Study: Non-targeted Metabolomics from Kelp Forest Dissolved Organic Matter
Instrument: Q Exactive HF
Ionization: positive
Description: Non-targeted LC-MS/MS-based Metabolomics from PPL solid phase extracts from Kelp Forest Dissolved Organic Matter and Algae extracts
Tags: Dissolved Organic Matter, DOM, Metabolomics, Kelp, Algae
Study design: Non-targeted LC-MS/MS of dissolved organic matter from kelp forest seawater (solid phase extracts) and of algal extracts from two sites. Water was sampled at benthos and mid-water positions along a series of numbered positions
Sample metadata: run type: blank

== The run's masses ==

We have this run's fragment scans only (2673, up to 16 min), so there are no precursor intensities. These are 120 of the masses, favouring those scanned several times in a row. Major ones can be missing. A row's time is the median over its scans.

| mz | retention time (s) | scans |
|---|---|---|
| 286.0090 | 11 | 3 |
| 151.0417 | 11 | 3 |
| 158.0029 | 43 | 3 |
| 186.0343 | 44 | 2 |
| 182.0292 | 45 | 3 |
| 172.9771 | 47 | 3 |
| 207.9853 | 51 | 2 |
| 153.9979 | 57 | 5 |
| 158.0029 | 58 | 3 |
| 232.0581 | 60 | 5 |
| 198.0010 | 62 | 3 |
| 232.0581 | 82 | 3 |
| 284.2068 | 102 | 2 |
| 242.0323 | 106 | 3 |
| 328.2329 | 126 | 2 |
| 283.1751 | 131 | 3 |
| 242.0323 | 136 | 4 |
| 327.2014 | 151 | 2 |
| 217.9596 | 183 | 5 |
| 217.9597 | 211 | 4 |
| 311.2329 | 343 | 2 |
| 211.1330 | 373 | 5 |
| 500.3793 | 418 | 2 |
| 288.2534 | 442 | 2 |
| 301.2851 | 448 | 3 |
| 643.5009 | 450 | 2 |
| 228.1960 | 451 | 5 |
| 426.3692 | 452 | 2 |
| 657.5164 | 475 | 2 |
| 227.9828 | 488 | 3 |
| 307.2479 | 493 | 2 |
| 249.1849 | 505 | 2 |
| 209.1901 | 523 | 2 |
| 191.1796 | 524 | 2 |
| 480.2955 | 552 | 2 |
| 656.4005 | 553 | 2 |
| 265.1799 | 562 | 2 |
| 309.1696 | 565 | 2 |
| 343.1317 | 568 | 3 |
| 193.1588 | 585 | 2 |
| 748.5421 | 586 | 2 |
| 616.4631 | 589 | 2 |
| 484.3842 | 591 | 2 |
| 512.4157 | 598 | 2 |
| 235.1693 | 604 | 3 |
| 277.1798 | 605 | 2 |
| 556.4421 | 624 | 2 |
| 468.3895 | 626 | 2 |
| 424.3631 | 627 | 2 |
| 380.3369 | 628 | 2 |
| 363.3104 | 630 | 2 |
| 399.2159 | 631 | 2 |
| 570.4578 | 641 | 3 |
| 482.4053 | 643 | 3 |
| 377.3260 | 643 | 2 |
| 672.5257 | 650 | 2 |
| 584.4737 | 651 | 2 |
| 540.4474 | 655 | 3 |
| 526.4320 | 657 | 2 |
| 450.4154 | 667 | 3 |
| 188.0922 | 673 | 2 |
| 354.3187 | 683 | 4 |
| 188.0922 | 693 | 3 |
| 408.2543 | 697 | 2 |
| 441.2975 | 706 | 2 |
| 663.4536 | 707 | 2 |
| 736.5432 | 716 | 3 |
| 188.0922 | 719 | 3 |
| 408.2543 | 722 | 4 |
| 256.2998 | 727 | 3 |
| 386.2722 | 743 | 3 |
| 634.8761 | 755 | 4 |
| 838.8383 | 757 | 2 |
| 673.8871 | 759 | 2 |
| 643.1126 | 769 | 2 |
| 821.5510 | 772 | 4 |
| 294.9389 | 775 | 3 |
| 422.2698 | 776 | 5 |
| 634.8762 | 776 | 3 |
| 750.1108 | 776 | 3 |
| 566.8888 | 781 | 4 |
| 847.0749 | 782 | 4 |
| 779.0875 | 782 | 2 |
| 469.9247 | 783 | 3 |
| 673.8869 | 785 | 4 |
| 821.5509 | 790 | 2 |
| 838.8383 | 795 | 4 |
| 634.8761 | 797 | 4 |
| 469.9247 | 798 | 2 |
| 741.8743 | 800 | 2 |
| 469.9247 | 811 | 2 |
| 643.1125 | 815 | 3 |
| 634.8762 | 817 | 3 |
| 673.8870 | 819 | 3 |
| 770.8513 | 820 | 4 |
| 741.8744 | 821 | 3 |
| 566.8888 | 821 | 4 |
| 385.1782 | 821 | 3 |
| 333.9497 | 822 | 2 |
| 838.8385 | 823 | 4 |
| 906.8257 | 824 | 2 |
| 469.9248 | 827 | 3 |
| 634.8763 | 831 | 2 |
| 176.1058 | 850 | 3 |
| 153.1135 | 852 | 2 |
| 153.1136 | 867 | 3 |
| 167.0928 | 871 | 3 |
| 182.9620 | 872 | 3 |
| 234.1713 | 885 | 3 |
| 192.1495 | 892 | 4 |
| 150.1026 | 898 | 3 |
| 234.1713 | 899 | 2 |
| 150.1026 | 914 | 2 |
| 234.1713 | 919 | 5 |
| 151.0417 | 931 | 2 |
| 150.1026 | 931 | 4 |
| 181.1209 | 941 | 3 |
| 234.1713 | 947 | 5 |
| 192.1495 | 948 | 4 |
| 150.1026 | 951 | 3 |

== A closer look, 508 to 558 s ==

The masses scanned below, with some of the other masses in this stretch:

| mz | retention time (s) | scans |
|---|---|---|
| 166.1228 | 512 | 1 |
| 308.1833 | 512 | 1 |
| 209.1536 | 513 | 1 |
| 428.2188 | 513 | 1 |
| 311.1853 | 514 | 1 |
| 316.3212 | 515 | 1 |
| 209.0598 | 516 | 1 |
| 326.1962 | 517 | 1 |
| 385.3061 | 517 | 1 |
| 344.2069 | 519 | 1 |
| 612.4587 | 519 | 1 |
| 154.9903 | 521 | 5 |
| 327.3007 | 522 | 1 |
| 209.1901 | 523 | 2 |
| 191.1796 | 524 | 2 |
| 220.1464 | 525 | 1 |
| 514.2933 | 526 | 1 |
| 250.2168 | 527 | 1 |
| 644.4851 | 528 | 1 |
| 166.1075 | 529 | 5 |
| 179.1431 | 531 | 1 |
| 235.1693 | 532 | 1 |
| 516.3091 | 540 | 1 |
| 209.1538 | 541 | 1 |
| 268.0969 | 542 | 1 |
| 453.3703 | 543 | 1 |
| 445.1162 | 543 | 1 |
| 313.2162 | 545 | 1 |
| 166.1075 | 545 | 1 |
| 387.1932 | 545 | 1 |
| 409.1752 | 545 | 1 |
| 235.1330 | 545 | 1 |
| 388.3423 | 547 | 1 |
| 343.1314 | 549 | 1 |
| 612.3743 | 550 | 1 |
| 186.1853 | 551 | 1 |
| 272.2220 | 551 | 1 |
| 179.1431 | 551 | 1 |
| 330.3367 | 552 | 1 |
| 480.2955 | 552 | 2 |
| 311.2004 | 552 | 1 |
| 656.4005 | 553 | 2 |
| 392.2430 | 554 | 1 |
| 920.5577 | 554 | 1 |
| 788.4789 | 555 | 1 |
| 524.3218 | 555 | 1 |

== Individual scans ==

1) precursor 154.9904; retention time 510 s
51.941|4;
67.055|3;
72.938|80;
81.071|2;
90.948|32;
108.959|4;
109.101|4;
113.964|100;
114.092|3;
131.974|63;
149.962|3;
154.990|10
Likely inorganic or metal-containing ion. (p = 0.80)

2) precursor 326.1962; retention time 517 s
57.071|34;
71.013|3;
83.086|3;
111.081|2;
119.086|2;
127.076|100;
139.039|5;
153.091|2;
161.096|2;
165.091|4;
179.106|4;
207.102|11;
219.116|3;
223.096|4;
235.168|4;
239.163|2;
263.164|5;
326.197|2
Likely formula C17H24O5 ([M+NH4]+, ion C17H28NO5+). (p = 0.90).
Assigned peaks: 326.197 = precursor | 207.102 = C12H15O3+ (loss of C5H13NO2) | 139.039 = C7H7O3+ (loss of C10H21NO2) | 127.076 = C7H11O2+ (loss of C10H17NO3) | 57.071 = C4H9+

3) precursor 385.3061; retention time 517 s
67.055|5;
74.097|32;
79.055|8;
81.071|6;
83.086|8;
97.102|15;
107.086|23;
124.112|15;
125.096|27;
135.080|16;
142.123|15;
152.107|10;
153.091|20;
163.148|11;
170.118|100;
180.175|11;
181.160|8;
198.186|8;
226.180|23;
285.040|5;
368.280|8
Tentative composition C21H41N2O4+. (p = 0.84).
Assigned peaks: 368.280 = C21H38NO4+ (loss of NH3) | 226.180 = C13H24NO2+ (loss of C8H17NO2) | 198.186 = C12H24NO+ (loss of C9H17NO3) | 181.160 = C12H21O+ | 180.175 = C12H22N+ | 170.118 = C9H16NO2+ | 163.148 = C12H19+ | 153.091 = C9H13O2+ | 152.107 = C9H14NO+ | 142.123 = C8H16NO+ | 135.080 = C9H11O+ | 125.096 = C8H13O+ | 124.112 = C8H14N+ | 107.086 = C8H11+ | 97.102 = C7H13+ | 83.086 = C6H11+ | 81.071 = C6H9+ | 79.055 = C6H7+ | 74.097 = C4H12N+ | 67.055 = C5H7+

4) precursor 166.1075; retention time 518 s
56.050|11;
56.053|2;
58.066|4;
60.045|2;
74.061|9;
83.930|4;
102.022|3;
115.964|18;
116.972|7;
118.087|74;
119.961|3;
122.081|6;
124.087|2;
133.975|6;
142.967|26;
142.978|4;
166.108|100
Composition C6H16NO4+; not identified further. (p = 0.93).
Assigned peaks: 166.108 = precursor | 122.081 = C4H12NO3+ (loss of C2H4O) | 118.087 = C5H12NO2+ (loss of CH4O2) | 74.061 = C3H8NO+ (loss of C3H8O3) | 58.066 = C3H8N+ (loss of C3H8O4) | 56.050 = C3H6N+
Chance of each structure for C6H15NO4 [M+H]+: 0.48 2-hydroxy-N,N-bis(2-hydroxyethyl)ethanamine oxide, [O-][N+](CCO)(CCO)CCO | 0.52 not listed

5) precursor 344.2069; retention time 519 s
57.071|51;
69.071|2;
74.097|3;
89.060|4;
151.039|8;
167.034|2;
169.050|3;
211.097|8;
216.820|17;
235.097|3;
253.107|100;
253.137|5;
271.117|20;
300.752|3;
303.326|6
Tentative composition C17H30NO6+. Some main peaks are unassigned, so the spectrum may be mixed.

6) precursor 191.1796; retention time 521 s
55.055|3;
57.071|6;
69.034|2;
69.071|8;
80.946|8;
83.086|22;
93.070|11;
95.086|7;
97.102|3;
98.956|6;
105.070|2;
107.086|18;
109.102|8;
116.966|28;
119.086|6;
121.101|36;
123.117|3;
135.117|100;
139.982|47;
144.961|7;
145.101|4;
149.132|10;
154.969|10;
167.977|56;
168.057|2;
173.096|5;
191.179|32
Composition C14H23+; not identified further. (p = 0.98).
Assigned peaks: 191.179 = precursor | 149.132 = C11H17+ (loss of C3H6) | 135.117 = C10H15+ (loss of C4H8) | 121.101 = C9H13+ (loss of C5H10) | 119.086 = C9H11+ (loss of C5H12) | 109.102 = C8H13+ (loss of C6H10) | 107.086 = C8H11+ (loss of C6H12) | 95.086 = C7H11+ (loss of C7H12) | 93.070 = C7H9+ (loss of C7H14) | 83.086 = C6H11+ (loss of C8H12) | 69.071 = C5H9+ (loss of C9H14) | 57.071 = C4H9+ (loss of C10H14)

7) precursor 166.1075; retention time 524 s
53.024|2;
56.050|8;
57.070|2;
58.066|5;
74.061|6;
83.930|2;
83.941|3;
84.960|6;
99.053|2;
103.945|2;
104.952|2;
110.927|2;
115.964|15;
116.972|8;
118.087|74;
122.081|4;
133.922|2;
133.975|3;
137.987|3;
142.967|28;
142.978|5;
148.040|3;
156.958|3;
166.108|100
Composition C6H16NO4+; not identified further. (p = 0.93).
Assigned peaks: 166.108 = precursor | 122.081 = C4H12NO3+ (loss of C2H4O) | 118.087 = C5H12NO2+ (loss of CH4O2) | 74.061 = C3H8NO+ (loss of C3H8O3) | 58.066 = C3H8N+ (loss of C3H8O4) | 56.050 = C3H6N+
Chance of each structure for C6H15NO4 [M+H]+: 0.48 2-hydroxy-N,N-bis(2-hydroxyethyl)ethanamine oxide, [O-][N+](CCO)(CCO)CCO | 0.52 not listed

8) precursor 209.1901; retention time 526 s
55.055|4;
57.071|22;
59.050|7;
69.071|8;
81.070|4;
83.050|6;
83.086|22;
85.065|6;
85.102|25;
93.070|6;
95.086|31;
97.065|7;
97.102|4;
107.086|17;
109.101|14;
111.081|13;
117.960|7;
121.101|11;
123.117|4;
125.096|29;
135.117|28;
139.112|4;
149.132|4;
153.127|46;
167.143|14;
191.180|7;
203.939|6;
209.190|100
Composition C14H25O+; not identified further. (p = 1.00).
Assigned peaks: 209.190 = precursor | 191.180 = C14H23+ (loss of H2O) | 167.143 = C11H19O+ (loss of C3H6) | 153.127 = C10H17O+ (loss of C4H8) | 149.132 = C11H17+ (loss of C3H8O) | 139.112 = C9H15O+ (loss of C5H10) | 135.117 = C10H15+ (loss of C4H10O) | 125.096 = C8H13O+ (loss of C6H12) | 123.117 = C9H15+ (loss of C5H10O) | 121.101 = C9H13+ (loss of C5H12O) | 111.081 = C7H11O+ (loss of C7H14) | 109.101 = C8H13+ (loss of C6H12O) | 107.086 = C8H11+ (loss of C6H14O) | 97.102 = C7H13+ (loss of C7H12O) | 97.065 = C6H9O+ (loss of C8H16) | 95.086 = C7H11+ (loss of C7H14O) | 93.070 = C7H9+ (loss of C7H16O) | 85.102 = C6H13+ (loss of C8H12O) | 85.065 = C5H9O+ (loss of C9H16) | 83.086 = C6H11+ (loss of C8H14O) | 83.050 = C5H7O+ (loss of C9H18) | 81.070 = C6H9+ (loss of C8H16O) | 69.071 = C5H9+ (loss of C9H16O) | 59.050 = C3H7O+ (loss of C11H18) | 57.071 = C4H9+ (loss of C10H16O) | 55.055 = C4H7+ (loss of C10H18O)

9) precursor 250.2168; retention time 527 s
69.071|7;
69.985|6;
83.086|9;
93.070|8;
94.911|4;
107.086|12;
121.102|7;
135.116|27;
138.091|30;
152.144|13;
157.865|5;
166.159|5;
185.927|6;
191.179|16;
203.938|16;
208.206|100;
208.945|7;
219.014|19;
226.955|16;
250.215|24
Composition C16H28NO+; not identified further. (p = 0.93).
Assigned peaks: 250.215 = precursor | 208.206 = C14H26N+ (loss of C2H2O) | 191.179 = C14H23+ (loss of C2H5NO) | 166.159 = C11H20N+ (loss of C5H8O) | 152.144 = C10H18N+ (loss of C6H10O) | 138.091 = C8H12NO+ (loss of C8H16) | 135.116 = C10H15+ (loss of C6H13NO) | 121.102 = C9H13+ (loss of C7H15NO) | 107.086 = C8H11+ (loss of C8H17NO) | 93.070 = C7H9+ (loss of C9H19NO) | 83.086 = C6H11+ (loss of C10H17NO) | 69.071 = C5H9+ (loss of C11H19NO)

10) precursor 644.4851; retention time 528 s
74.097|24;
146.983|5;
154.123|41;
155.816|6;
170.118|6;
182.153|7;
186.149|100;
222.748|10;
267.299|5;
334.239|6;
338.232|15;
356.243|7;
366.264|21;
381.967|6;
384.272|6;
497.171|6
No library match. Formula: undetermined. Low-mass fragments fit 170.118 C9H16NO2+, 154.123 C9H16NO+, 74.097 C4H12N+.

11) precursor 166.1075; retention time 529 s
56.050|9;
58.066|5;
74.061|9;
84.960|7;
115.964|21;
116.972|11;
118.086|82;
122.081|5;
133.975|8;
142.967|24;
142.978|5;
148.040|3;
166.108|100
Composition C6H16NO4+; not identified further. (p = 0.93).
Assigned peaks: 166.108 = precursor | 122.081 = C4H12NO3+ (loss of C2H4O) | 118.086 = C5H12NO2+ (loss of CH4O2) | 74.061 = C3H8NO+ (loss of C3H8O3) | 58.066 = C3H8N+ (loss of C3H8O4) | 56.050 = C3H6N+
Chance of each structure for C6H15NO4 [M+H]+: 0.48 2-hydroxy-N,N-bis(2-hydroxyethyl)ethanamine oxide, [O-][N+](CCO)(CCO)CCO | 0.52 not listed

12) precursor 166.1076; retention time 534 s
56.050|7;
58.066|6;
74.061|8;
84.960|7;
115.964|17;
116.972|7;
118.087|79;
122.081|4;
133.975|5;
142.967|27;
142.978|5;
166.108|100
Composition C6H16NO4+; not identified further. (p = 0.93).
Assigned peaks: 166.108 = precursor | 122.081 = C4H12NO3+ (loss of C2H4O) | 118.087 = C5H12NO2+ (loss of CH4O2) | 74.061 = C3H8NO+ (loss of C3H8O3) | 58.066 = C3H8N+ (loss of C3H8O4) | 56.050 = C3H6N+
Chance of each structure for C6H15NO4 [M+H]+: 0.48 2-hydroxy-N,N-bis(2-hydroxyethyl)ethanamine oxide, [O-][N+](CCO)(CCO)CCO | 0.52 not listed

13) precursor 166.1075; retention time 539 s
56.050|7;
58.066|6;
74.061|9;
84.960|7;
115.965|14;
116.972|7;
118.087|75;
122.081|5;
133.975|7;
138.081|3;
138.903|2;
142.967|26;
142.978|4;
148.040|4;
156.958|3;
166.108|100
Composition C6H16NO4+; not identified further. (p = 0.93).
Assigned peaks: 166.108 = precursor | 122.081 = C4H12NO3+ (loss of C2H4O) | 118.087 = C5H12NO2+ (loss of CH4O2) | 74.061 = C3H8NO+ (loss of C3H8O3) | 58.066 = C3H8N+ (loss of C3H8O4) | 56.050 = C3H6N+
Chance of each structure for C6H15NO4 [M+H]+: 0.48 2-hydroxy-N,N-bis(2-hydroxyethyl)ethanamine oxide, [O-][N+](CCO)(CCO)CCO | 0.52 not listed

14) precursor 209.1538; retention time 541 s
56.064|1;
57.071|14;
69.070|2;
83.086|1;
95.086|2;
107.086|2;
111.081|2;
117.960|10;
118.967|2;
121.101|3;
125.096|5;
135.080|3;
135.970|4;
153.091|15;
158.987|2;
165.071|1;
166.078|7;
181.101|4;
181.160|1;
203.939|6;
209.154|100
Composition C13H21O2+; not identified further. (p = 1.00).
Assigned peaks: 209.154 = precursor | 181.160 = C12H21O+ (loss of CO) | 153.091 = C9H13O2+ (loss of C4H8) | 135.080 = C9H11O+ (loss of C4H10O) | 125.096 = C8H13O+ (loss of C5H8O) | 121.101 = C9H13+ (loss of C4H8O2) | 111.081 = C7H11O+ (loss of C6H10O) | 107.086 = C8H11+ (loss of C5H10O2) | 95.086 = C7H11+ (loss of C6H10O2) | 83.086 = C6H11+ (loss of C7H10O2) | 69.070 = C5H9+ (loss of C8H12O2) | 57.071 = C4H9+ (loss of C9H12O2)

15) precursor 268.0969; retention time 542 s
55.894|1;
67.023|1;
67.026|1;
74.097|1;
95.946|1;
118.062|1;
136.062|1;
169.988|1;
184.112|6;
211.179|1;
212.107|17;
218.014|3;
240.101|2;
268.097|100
Tentative composition C16H14NO3+. This scan alone may not settle the call. (p = 0.81).
Assigned peaks: 268.097 = precursor | 212.107 = C14H14NO+ (loss of C2O2) | 184.112 = C13H14N+ (loss of C3O3)

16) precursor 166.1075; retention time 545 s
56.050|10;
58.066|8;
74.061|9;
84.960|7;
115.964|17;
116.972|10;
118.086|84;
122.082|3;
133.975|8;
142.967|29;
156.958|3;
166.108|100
Composition C6H16NO4+; not identified further. (p = 0.93).
Assigned peaks: 166.108 = precursor | 122.082 = C4H12NO3+ (loss of C2H4O) | 118.086 = C5H12NO2+ (loss of CH4O2) | 74.061 = C3H8NO+ (loss of C3H8O3) | 58.066 = C3H8N+ (loss of C3H8O4) | 56.050 = C3H6N+
Chance of each structure for C6H15NO4 [M+H]+: 0.48 2-hydroxy-N,N-bis(2-hydroxyethyl)ethanamine oxide, [O-][N+](CCO)(CCO)CCO | 0.52 not listed

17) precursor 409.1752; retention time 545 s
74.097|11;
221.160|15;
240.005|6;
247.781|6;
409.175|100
Tentative composition C21H31KNaO4+. Another ion of the same compound would help confirm this.

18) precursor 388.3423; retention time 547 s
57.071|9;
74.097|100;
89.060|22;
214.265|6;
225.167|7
Tentative composition C22H46NO4+. (p = 0.68).
Assigned peaks: 74.097 = C4H12N+ | 57.071 = C4H9+

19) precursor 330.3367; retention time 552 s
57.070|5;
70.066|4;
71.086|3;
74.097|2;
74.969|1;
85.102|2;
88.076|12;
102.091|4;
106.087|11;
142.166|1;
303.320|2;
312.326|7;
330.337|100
Composition C20H44NO2+; not identified further. (p = 1.00).
Assigned peaks: 330.337 = precursor | 85.102 = C6H13+ | 71.086 = C5H11+ | 57.070 = C4H9+

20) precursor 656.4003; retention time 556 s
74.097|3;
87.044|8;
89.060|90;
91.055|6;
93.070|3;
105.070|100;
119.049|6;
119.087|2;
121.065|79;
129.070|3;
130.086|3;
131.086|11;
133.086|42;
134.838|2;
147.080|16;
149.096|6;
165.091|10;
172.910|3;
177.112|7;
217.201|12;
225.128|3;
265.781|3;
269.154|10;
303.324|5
Likely formula C34H54O11 ([M+NH4]+, ion C34H58NO11+). (p = 0.96).
Assigned peaks: 269.154 = C18H21O2+ | 177.112 = C8H17O4+ | 165.091 = C10H13O2+ | 149.096 = C10H13O+ | 147.080 = C10H11O+ | 133.086 = C6H13O3+ | 131.086 = C10H11+ | 121.065 = C8H9O+ | 119.049 = C8H7O+ | 105.070 = C8H9+ | 91.055 = C7H7+ | 89.060 = C4H9O2+ | 87.044 = C4H7O2+
Chance of each structure for C34H54O11 [M+NH4]+: 0.08 CC(c1ccccc1)c1ccc(OCCOCCOCCOCCOCCOCCOCCOCCOCCOCCO)cc1 (in silico) | 0.03 CC(c1ccccc1)c1ccccc1OCCOCCOCCOCCOCCOCCOCCOCCOCCOCCO (in silico) | 0.89 not listed

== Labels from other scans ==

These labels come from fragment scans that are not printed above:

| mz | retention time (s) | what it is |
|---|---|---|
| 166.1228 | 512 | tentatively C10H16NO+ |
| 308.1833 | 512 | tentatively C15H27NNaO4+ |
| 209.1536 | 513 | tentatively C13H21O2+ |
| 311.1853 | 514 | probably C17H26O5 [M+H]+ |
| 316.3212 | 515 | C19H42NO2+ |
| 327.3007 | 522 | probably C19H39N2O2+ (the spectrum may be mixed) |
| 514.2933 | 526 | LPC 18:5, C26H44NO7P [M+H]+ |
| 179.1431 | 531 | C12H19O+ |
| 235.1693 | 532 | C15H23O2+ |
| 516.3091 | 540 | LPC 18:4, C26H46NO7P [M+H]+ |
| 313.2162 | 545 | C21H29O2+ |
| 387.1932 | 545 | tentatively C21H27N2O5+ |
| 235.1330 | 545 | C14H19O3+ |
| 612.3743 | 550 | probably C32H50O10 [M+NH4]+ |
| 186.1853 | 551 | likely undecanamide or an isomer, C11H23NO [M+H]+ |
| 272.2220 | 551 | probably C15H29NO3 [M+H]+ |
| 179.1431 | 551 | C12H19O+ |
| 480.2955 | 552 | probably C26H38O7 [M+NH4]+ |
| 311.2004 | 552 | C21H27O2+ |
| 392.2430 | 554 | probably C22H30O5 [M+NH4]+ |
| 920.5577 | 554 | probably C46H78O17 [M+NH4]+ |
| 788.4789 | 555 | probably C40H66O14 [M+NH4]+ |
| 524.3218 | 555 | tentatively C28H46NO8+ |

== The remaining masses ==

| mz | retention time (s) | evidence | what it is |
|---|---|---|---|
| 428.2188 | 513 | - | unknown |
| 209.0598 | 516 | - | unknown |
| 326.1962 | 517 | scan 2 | probably C17H24O5 [M+NH4]+ |
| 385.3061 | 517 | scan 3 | tentatively C21H41N2O4+ |
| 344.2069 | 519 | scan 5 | tentatively C17H30NO6+ (the spectrum may be mixed) |
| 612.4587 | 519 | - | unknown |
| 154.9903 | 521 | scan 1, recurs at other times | probably an inorganic or metal-containing ion (perhaps background, or a peak's tail) |
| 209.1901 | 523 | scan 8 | C14H25O+ |
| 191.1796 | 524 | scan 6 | C14H23+ |
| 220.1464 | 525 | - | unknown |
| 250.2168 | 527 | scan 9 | C16H28NO+ |
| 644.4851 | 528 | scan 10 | unknown |
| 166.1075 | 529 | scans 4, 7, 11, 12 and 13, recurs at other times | C6H16NO4+ (perhaps background, or a peak's tail) |
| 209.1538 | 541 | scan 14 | C13H21O2+ |
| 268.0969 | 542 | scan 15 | tentatively C16H14NO3+ |
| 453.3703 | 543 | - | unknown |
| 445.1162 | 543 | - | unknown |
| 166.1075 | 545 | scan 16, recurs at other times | C6H16NO4+ (perhaps background, or a peak's tail) |
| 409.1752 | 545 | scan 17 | tentatively C21H31KNaO4+ |
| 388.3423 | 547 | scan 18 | tentatively C22H46NO4+ |
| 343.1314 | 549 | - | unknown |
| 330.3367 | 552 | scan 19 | C20H44NO2+ |
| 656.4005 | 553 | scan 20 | probably C34H54O11 [M+NH4]+ |